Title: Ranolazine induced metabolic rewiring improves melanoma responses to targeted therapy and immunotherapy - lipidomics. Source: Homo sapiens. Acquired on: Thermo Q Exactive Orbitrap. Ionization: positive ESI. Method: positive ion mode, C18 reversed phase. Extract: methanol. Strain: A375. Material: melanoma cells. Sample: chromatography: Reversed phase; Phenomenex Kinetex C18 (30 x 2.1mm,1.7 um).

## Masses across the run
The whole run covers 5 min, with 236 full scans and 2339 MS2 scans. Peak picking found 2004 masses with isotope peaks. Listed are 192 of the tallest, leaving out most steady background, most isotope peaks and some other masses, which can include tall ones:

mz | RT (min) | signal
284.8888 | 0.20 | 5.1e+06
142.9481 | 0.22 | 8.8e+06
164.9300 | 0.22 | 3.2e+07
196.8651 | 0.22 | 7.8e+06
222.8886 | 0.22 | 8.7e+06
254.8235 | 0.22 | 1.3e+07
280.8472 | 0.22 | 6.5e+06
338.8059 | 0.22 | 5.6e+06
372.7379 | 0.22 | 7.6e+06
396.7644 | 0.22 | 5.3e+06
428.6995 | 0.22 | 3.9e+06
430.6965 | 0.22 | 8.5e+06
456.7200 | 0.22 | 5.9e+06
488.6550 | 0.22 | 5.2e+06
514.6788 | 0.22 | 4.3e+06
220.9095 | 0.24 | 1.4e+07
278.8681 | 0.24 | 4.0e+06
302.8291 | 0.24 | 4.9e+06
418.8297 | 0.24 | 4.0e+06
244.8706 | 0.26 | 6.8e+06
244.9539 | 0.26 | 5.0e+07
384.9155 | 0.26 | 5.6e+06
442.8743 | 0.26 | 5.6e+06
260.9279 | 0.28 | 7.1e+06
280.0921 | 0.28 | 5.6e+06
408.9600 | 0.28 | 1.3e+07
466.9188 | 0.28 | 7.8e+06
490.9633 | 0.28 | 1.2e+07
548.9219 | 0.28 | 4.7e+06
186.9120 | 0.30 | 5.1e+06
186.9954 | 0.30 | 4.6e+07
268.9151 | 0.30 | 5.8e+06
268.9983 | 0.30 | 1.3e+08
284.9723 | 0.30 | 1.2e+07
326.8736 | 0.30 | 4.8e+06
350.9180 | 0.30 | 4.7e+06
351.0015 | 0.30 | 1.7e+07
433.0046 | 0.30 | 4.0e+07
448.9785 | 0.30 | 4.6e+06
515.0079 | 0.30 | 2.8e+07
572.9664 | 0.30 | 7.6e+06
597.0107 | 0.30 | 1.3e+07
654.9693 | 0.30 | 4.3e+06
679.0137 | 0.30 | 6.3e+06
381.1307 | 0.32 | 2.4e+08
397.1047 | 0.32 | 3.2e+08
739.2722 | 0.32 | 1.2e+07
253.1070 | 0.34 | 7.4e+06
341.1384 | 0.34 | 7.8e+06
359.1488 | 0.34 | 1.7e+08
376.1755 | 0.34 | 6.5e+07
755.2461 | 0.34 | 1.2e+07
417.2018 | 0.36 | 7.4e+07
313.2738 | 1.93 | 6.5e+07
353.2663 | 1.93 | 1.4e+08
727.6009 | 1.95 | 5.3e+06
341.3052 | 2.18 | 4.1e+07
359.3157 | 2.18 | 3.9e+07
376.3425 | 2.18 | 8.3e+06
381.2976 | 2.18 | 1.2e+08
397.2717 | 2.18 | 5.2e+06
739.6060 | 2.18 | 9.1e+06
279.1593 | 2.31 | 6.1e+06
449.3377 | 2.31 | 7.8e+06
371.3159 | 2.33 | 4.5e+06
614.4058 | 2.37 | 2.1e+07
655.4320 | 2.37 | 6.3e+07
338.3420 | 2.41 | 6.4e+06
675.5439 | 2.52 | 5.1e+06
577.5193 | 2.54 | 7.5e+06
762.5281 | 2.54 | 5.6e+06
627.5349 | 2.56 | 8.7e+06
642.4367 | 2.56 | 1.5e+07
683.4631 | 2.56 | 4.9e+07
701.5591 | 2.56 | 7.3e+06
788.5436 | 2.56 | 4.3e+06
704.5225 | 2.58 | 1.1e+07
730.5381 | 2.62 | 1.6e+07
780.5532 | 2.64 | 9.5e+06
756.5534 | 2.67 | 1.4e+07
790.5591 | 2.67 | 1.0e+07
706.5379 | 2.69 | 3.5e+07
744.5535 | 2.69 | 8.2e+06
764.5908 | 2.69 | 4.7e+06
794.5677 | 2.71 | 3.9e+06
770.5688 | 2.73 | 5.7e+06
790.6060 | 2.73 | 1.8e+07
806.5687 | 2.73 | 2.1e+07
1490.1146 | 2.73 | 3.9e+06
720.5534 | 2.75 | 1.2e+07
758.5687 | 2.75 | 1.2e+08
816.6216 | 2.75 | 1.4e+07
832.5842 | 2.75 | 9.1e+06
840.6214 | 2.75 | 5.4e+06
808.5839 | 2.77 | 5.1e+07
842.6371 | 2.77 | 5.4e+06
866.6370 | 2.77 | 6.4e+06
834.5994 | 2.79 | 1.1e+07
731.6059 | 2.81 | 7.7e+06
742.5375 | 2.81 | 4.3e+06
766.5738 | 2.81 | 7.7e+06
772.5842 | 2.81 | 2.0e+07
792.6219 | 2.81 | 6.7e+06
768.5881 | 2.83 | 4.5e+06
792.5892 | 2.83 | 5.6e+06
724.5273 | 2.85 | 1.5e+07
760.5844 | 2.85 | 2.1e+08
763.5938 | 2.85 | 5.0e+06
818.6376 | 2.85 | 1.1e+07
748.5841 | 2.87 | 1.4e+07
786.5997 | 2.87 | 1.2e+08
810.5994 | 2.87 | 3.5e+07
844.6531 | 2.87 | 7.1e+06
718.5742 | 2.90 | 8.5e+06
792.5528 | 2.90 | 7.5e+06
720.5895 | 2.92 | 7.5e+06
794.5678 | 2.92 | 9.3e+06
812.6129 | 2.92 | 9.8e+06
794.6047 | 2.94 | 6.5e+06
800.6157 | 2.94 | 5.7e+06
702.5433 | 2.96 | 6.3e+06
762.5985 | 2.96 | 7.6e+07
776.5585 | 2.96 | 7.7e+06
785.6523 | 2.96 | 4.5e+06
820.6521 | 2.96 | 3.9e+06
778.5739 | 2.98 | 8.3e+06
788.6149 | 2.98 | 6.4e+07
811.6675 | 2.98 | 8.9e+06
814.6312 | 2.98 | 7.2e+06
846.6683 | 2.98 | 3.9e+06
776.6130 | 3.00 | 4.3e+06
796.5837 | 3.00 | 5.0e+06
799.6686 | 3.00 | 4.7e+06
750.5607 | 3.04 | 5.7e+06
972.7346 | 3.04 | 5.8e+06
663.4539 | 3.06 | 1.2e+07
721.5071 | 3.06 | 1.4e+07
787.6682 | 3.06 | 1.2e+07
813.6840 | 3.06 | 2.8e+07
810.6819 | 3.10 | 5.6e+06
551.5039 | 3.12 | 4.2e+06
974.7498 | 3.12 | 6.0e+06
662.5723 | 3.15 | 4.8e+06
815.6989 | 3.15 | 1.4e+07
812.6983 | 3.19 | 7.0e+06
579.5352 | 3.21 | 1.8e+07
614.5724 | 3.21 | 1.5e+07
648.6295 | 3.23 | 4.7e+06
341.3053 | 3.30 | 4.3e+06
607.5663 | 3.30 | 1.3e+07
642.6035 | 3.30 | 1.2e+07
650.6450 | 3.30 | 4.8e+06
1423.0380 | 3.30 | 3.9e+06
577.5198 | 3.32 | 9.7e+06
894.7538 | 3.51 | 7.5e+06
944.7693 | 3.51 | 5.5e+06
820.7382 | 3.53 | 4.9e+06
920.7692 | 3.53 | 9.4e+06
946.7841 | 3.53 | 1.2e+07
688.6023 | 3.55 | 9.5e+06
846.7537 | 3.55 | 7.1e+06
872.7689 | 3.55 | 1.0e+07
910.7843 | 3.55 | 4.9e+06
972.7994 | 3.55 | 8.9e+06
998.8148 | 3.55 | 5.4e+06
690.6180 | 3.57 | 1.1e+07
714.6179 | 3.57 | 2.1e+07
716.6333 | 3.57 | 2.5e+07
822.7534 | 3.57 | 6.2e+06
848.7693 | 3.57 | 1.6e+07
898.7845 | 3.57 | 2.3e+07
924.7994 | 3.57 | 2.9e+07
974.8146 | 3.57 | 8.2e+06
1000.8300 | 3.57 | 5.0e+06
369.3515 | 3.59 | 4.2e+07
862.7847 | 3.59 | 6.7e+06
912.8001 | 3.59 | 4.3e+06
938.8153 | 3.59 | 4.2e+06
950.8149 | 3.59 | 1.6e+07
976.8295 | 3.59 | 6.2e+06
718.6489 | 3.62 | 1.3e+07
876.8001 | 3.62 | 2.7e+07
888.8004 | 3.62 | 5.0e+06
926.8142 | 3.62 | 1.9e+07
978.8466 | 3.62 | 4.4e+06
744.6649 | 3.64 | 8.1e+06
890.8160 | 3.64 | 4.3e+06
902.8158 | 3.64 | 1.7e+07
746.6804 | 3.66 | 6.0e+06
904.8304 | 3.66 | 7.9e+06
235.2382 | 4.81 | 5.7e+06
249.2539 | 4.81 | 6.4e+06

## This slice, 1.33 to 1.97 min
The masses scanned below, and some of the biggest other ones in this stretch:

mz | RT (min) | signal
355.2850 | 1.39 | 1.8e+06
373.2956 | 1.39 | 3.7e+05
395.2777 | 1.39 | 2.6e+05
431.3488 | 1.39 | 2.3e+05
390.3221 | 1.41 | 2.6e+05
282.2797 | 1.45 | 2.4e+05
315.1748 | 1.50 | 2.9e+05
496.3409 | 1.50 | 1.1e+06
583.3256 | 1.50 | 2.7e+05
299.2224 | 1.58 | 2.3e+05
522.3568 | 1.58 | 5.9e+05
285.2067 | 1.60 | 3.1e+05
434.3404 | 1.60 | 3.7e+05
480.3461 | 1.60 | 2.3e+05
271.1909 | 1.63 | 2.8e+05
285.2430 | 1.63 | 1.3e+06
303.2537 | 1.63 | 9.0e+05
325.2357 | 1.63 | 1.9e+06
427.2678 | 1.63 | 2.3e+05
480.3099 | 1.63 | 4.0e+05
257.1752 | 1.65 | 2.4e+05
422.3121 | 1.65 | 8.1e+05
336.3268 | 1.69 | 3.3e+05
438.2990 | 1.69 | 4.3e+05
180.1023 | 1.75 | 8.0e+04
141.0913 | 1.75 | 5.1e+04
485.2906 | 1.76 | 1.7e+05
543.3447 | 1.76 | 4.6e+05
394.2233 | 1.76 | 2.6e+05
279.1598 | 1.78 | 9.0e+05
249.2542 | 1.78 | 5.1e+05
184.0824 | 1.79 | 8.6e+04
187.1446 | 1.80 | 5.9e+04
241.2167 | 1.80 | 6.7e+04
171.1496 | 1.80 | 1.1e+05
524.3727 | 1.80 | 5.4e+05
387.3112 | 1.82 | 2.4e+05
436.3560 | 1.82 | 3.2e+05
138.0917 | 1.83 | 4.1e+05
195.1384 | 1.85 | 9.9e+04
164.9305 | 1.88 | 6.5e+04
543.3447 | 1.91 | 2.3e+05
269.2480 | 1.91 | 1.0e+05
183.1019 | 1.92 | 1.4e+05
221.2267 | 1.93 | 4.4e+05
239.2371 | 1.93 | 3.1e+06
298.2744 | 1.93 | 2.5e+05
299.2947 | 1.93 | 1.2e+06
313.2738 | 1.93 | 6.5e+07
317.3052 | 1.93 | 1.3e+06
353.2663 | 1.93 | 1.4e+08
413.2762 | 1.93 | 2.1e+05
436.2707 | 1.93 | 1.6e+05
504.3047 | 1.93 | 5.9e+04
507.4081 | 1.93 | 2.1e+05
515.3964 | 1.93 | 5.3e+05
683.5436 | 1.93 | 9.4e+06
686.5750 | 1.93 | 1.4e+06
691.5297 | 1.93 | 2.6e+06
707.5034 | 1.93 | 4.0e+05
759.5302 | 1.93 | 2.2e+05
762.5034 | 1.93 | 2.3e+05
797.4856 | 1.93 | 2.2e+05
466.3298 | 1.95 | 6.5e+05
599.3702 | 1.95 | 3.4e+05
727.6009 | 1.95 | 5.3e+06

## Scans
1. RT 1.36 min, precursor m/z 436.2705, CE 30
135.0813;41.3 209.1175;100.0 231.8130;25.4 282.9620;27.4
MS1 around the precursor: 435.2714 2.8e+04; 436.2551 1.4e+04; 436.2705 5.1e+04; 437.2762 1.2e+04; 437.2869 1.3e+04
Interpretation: C24H38NO6+; most likely C24H34O6 as [M+NH4]+. No structure assigned. Estimated probability 0.89. Class: Benzene and substituted derivatives. This scan alone may not settle the call.
Assigned peaks:
209.1175 C12H17O3+
135.0813 C9H11O+
Possible structures for C24H34O6 [M+NH4]+ (probability):
CC(C)OCC(O)COc1ccc(C(C)(C)c2ccc(OCC(O)CO)cc2)cc1 0.38
something else 0.62

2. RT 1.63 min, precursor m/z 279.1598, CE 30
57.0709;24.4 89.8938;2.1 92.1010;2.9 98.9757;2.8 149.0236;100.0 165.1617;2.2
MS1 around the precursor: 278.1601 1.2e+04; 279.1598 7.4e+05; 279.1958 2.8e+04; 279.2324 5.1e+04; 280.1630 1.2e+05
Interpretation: Tentatively MEHP, CCCCC(CC)COC(=O)c1ccccc1C(=O)O (C16H22O4, [M+H]+). Estimated probability 0.53. Class: Benzene and substituted derivatives.
Assigned peaks:
149.0236 C8H5O3+
57.0709 C4H9+
Possible structures for C16H22O4 [M+H]+ (probability):
MEHP, CCCCC(CC)COC(=O)c1ccccc1C(=O)O 0.53
Dibutyl phthalate, CCCCOC(=O)c1ccccc1C(=O)OCCCC 0.08
Octyl hydrogen phthalate, CCCCCCCCOC(=O)c1ccccc1C(=O)O 0.06
Diisobutyl phthalate, CC(C)COC(=O)c1ccccc1C(=O)OCC(C)C 0.04
something else 0.29

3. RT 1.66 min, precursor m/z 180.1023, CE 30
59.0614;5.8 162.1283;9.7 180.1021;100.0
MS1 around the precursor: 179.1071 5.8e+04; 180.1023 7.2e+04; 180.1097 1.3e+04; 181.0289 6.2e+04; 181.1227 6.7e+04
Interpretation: Ion formula probably C10H14NO2+. This scan alone may not settle the call.

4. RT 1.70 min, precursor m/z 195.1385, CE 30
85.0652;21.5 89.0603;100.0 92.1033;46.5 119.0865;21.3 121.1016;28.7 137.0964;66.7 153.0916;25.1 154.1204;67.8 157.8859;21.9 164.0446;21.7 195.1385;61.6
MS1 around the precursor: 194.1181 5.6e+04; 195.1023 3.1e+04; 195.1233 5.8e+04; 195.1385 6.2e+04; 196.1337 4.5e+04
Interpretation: C12H19O2+; most likely C12H18O2 as [M+H]+. No structure assigned. Estimated probability 0.84. The spectrum may be mixed.
Assigned peaks:
195.1385 C12H19O2+ (precursor)
153.0916 C9H13O2+ (C3H6 lost)
137.0964 C9H13O+ (C3H6O lost)
121.1016 C9H13+ (C3H6O2 lost)
119.0865 C9H11+ (C3H8O2 lost)
85.0652 C5H9O+
Possible structures for C12H18O2 [M+H]+ (probability):
C=C(C)C1CC=C(C)C(OC(C)=O)C1 0.22
something else 0.78

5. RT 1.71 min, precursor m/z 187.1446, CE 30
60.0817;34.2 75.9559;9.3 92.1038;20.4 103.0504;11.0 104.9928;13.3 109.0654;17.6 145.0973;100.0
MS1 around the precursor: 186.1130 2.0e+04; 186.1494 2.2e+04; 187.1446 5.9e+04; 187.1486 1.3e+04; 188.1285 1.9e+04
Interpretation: Ion formula probably C9H19N2O2+. This scan alone may not settle the call. Estimated probability 0.86. The spectrum may be mixed.
Assigned peaks:
145.0973 C6H13N2O2+ (C3H6 lost)
109.0654 C7H9O+
103.0504 C3H7N2O2+ (C6H12 lost)
60.0817 C3H10N+

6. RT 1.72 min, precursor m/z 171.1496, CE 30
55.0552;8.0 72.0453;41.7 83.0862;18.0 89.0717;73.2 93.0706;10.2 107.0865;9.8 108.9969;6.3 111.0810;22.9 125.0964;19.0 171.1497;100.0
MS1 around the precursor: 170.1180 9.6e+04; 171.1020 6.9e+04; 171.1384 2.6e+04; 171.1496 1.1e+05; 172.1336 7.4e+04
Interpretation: Tentatively 3-Cyclohexyl-1,1-dimethylurea, CN(C)C(=O)NC1CCCCC1 (C9H18N2O, [M+H]+). Estimated probability 0.63. The spectrum may be mixed.
Assigned peaks:
171.1497 C9H19N2O+ (precursor)
125.0964 C8H13O+ (CH6N2 lost)
111.0810 C7H11O+ (C2H8N2 lost)
107.0865 C8H11+
93.0706 C7H9+
89.0717 C3H9N2O+ (C6H10 lost)
83.0862 C6H11+ (C3H8N2O lost)
72.0453 C3H6NO+ (C6H13N lost)
55.0552 C4H7+
Possible structures for C9H18N2O [M+H]+ (probability):
3-Cyclohexyl-1,1-dimethylurea, CN(C)C(=O)NC1CCCCC1 0.63
something else 0.37

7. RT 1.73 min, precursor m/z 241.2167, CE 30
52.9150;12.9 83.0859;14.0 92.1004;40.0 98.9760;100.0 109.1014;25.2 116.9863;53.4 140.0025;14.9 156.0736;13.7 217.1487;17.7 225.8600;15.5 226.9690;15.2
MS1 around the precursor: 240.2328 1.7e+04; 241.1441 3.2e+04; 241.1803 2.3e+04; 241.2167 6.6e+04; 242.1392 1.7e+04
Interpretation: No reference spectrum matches. No formula scored well. Fragments with one fitting formula: 109.1014 C8H13+, 83.0859 C6H11+. The spectrum may be mixed.

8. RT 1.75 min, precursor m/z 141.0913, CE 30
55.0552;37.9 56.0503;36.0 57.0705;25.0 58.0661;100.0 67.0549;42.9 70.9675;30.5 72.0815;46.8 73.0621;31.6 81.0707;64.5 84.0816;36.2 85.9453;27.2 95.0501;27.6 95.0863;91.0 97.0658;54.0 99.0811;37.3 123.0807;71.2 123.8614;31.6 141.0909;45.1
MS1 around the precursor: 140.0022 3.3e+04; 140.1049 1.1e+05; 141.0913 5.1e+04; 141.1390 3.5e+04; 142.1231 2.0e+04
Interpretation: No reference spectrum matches. No formula scored well. Precursor loses H2O to 123.0807, C2H2O to 99.0811, CH2O2 to 95.0863, C2H4O2 to 81.0707. Fragments with one fitting formula: 99.0811 C6H11O+, 97.0658 C6H9O+, 95.0863 C7H11+, 95.0501 C6H7O+, 84.0816 C5H10N+, 81.0707 C6H9+, 72.0815 C4H10N+, 67.0549 C5H7+, 57.0705 C4H9+, 55.0552 C4H7+. The spectrum may be mixed.

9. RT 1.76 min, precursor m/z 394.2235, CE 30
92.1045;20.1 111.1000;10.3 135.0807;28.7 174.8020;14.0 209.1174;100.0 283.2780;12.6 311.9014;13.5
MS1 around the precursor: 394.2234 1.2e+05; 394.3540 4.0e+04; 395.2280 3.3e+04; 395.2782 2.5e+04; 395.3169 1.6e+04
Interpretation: Likely Bisphenol A bis(2,3-dihydroxypropyl) ether, CC(C)(c1ccc(OCC(O)CO)cc1)c1ccc(OCC(O)CO)cc1 (C21H28O6, [M+NH4]+). This scan alone may not settle the call. Estimated probability 0.78.
Assigned peaks:
209.1174 C12H17O3+ (*C(C)(C)c1ccc(OCC(O)CO)cc1)
135.0807 C9H11O+
Possible structures for C21H28O6 [M+NH4]+ (probability):
Bisphenol A bis(2,3-dihydroxypropyl) ether, CC(C)(c1ccc(OCC(O)CO)cc1)c1ccc(OCC(O)CO)cc1 0.78
something else 0.22

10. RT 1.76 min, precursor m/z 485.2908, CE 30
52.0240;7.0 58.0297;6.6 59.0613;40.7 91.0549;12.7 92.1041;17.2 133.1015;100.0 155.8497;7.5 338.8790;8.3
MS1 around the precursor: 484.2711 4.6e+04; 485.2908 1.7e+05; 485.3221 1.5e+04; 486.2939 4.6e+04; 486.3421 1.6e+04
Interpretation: C29H40O6, seen as [M+H]+; assigned to CCCc1ccc(C2OC(C(O)CO)C3OC(c4ccc(CCC)cc4)OC(CCC)C3O2)cc1. Estimated probability 0.99.
Assigned peaks:
133.1015 C10H13+
91.0549 C7H7+ benzyl/tropylium
Possible structures for C29H40O6 [M+H]+ (probability):
CCCc1ccc(C2OC(C(O)CO)C3OC(c4ccc(CCC)cc4)OC(CCC)C3O2)cc1 0.99
something else 0.01

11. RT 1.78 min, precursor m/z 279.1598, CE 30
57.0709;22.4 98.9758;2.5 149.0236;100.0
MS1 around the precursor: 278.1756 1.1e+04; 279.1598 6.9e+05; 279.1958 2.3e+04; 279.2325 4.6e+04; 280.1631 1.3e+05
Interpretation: [M+H]+ of C16H22O4; a weak lead is Diisobutyl phthalate, CC(C)COC(=O)c1ccccc1C(=O)OCC(C)C or something close to it. Estimated probability 0.52. Class: Benzene and substituted derivatives.
Assigned peaks:
149.0236 C8H5O3+
57.0709 C4H9+

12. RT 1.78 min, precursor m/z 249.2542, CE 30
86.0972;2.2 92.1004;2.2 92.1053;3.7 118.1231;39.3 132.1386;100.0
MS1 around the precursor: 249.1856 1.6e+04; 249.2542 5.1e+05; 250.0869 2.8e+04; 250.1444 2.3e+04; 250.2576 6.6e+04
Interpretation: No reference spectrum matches. No formula scored well. Fragments with one fitting formula: 132.1386 C7H18NO+, 118.1231 C6H16NO+.

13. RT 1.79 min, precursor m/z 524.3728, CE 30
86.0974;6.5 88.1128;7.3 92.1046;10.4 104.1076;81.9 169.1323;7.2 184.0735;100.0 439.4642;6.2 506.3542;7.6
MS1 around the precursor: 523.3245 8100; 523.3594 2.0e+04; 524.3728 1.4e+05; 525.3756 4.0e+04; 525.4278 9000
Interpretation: Lipid: LPC 18:0 (C26H54NO7P, [M+H]+).
Assigned peaks:
184.0735 C5H15NO4P+
104.1076 C5H14NO+
88.1128 C5H14N+
86.0974 C5H12N+

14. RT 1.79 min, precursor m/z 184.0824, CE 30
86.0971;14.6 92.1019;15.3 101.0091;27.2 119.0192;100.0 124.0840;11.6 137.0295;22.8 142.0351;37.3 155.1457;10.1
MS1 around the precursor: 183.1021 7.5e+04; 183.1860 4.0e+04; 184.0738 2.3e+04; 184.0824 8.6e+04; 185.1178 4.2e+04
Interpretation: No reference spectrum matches. No formula scored well. Precursor loses C3H6 to 142.0351.

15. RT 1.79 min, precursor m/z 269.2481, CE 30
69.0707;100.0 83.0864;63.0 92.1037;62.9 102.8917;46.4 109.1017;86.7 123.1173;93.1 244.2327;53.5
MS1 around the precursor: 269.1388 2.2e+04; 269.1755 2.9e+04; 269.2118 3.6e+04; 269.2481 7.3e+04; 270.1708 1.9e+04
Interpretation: Ion formula probably C17H33O2+. Estimated probability 0.85. The spectrum may be mixed.
Assigned peaks:
123.1173 C9H15+
109.1017 C8H13+
83.0864 C6H11+
69.0707 C5H9+
Possible structures for C17H32O2 [M+H]+ (probability):
12Z-Pentadecenyl acetate, CCC=CCCCCCCCCCCCOC(C)=O 0.11
[(E)-11-methyltetradec-12-enyl] acetate, CC=CC(C)CCCCCCCCCCOC(C)=O 0.03
something else 0.86

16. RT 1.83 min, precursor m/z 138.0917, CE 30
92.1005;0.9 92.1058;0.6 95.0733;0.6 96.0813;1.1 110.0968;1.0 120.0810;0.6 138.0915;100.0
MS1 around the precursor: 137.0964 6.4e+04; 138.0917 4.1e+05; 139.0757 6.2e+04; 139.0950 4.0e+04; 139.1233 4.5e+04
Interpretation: Composition C8H12NO+; not identified further. Estimated probability 0.98.
Assigned peaks:
138.0915 C8H12NO+ (precursor)
120.0810 C8H10N+ (H2O lost)
110.0968 C7H12N+ (CO lost)
96.0813 C6H10N+ (C2H2O lost)

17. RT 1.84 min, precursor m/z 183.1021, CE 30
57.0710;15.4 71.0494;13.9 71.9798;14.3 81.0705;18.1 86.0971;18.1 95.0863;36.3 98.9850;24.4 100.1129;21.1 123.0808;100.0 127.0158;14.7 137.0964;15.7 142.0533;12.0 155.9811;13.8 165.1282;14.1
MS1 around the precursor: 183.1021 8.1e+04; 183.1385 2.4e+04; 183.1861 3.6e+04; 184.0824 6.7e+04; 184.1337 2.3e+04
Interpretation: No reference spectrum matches. No formula scored well. Precursor loses C2H4O2 to 123.0808. Fragments with one fitting formula: 95.0863 C7H11+, 81.0705 C6H9+, 57.0710 C4H9+. The spectrum may be mixed.

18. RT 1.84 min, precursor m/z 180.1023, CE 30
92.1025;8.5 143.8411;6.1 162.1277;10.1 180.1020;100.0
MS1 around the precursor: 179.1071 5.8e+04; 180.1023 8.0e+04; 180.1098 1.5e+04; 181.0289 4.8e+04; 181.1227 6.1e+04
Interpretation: Ion formula probably C10H14NO2+.

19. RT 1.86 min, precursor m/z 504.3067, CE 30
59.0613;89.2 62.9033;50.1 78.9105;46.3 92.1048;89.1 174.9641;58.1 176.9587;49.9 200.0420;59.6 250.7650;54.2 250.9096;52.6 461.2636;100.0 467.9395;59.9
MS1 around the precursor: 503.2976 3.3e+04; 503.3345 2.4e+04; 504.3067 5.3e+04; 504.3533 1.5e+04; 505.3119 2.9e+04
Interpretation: Ion formula probably C23H48NNaO7P+. Much of the strong signal is not assigned to this ion.

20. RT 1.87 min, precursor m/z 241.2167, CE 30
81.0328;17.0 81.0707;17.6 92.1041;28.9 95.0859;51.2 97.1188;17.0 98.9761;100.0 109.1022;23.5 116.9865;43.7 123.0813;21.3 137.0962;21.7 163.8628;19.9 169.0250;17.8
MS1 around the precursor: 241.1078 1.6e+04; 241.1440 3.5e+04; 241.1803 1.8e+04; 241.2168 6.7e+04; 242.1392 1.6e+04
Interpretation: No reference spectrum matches. No formula scored well. Fragments with one fitting formula: 109.1022 C8H13+, 95.0859 C7H11+, 81.0707 C6H9+. The spectrum may be mixed.

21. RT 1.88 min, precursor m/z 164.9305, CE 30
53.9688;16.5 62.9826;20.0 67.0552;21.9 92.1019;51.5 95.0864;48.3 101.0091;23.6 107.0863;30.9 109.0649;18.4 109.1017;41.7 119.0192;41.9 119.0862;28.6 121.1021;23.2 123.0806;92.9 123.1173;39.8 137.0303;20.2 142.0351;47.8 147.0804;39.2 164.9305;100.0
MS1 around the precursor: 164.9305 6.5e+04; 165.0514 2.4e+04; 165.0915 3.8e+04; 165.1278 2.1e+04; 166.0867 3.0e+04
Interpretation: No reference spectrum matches. No formula scored well. The spectrum may be mixed.

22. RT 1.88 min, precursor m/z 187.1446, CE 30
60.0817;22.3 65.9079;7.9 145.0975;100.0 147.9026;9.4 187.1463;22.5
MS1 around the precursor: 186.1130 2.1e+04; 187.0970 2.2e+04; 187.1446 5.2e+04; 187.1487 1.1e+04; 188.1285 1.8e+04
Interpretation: Ion formula probably C9H19N2O2+. Estimated probability 0.71. The spectrum may be mixed.
Assigned peaks:
187.1463 C9H19N2O2+ (precursor)
145.0975 C6H13N2O2+ (C3H6 lost)
60.0817 C3H10N+

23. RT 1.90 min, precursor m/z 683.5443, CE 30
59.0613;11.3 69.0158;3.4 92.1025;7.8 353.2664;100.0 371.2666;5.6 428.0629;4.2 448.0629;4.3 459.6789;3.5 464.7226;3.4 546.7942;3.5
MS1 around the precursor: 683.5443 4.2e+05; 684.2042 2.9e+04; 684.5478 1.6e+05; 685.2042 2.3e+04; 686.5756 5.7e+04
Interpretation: Ion formula probably C38H76NaO8+. Estimated probability 0.89.
Assigned peaks:
353.2664 C19H38NaO4+

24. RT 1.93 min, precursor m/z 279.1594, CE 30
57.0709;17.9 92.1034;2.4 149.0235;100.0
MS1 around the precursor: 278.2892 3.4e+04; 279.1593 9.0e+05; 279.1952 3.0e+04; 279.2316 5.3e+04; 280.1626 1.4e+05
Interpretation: C16H23O4+; most likely C16H22O4 as [M+H]+. No structure assigned. Estimated probability 0.98. Class: Benzene and substituted derivatives.
Assigned peaks:
149.0235 C8H5O3+
57.0709 C4H9+

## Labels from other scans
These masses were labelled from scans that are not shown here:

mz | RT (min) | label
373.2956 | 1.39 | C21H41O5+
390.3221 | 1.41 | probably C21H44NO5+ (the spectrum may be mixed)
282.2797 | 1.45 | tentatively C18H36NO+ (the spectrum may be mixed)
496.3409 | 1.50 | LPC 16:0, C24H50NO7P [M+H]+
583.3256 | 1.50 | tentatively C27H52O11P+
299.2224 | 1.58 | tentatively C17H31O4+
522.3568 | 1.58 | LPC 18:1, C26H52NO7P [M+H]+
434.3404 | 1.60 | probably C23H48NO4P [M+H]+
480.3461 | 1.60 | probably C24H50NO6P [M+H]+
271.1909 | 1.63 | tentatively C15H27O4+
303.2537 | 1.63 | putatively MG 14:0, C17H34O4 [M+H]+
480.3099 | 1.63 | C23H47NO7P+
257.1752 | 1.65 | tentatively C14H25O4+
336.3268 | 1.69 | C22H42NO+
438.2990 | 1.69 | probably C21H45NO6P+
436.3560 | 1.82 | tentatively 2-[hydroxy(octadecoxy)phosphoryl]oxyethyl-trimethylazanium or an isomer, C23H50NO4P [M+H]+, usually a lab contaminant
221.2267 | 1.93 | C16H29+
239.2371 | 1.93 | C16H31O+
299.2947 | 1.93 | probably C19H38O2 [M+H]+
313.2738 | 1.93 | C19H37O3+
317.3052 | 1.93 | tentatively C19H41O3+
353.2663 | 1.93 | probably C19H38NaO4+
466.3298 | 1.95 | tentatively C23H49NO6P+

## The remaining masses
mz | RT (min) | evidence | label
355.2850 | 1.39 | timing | probably [M+H-H2O]+ of the molecule that gives 373.2956 (C21H40O5)
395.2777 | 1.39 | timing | probably [M+Na]+ of the molecule that gives 373.2956 (C21H40O5)
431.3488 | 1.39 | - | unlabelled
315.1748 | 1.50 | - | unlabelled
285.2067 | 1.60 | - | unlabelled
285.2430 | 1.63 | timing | probably [M+H-H2O]+ of the molecule that gives 303.2537 (putatively MG 14:0)
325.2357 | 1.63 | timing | probably [M+Na]+ of the molecule that gives 303.2537 (putatively MG 14:0)
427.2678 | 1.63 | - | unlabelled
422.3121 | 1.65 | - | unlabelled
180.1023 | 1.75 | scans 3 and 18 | tentatively C10H14NO2+
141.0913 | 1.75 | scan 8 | unlabelled
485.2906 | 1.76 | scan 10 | CCCc1ccc(C2OC(C(O)CO)C3OC(c4ccc(CCC)cc4)OC(CCC)C3O2)cc1, C29H40O6 [M+H]+
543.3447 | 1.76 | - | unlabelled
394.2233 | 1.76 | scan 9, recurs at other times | likely Bisphenol A bis(2,3-dihydroxypropyl) ether, C21H28O6 [M+NH4]+, usually a lab contaminant (perhaps background, or a peak's tail)
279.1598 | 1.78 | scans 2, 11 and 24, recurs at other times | tentatively MEHP, C16H22O4 [M+H]+, usually a lab contaminant (perhaps background, or a peak's tail)
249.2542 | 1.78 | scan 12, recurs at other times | unlabelled (perhaps background, or a peak's tail)
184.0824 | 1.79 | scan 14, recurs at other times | unlabelled (perhaps background, or a peak's tail)
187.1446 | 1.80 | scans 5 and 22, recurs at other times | tentatively C9H19N2O2+ (the spectrum may be mixed) (perhaps background, or a peak's tail)
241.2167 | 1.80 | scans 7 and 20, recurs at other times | unlabelled (perhaps background, or a peak's tail)
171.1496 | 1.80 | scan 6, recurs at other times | tentatively 3-Cyclohexyl-1,1-dimethylurea, C9H18N2O [M+H]+ (the spectrum may be mixed) (perhaps background, or a peak's tail)
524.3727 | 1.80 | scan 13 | LPC 18:0, C26H54NO7P [M+H]+
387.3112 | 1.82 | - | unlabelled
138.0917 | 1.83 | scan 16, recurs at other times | C8H12NO+ (perhaps background, or a peak's tail)
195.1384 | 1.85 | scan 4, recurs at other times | probably C12H18O2 [M+H]+ (the spectrum may be mixed) (perhaps background, or a peak's tail)
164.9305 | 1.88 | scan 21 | unlabelled
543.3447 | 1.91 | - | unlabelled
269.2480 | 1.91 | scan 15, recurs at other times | tentatively C17H33O2+ (the spectrum may be mixed) (perhaps background, or a peak's tail)
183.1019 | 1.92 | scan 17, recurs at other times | unlabelled (perhaps background, or a peak's tail)
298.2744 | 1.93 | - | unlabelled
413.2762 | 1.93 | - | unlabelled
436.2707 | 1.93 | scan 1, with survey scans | probably an isotope peak of 435.2703, and not the ion that its scan alone suggests
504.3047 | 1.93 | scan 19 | tentatively C23H48NNaO7P+ (the spectrum may be mixed)
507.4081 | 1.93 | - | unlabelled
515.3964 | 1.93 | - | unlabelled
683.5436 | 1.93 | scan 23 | tentatively C38H76NaO8+
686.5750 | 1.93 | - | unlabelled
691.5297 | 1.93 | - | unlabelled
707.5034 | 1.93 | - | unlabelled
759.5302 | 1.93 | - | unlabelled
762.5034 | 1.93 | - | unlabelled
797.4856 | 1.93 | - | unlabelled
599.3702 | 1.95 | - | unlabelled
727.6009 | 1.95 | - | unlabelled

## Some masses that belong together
- At 1.39 min, 3 masses probably come from one molecule, C21H40O5: 373.2956 [M+H]+, 395.2777 [M+Na]+ and 355.2850 [M+H-H2O]+.
- At 1.63 min, 3 masses probably come from one molecule, putatively MG 14:0 (C17H34O4): 303.2537 [M+H]+, 325.2357 [M+Na]+ and 285.2430 [M+H-H2O]+.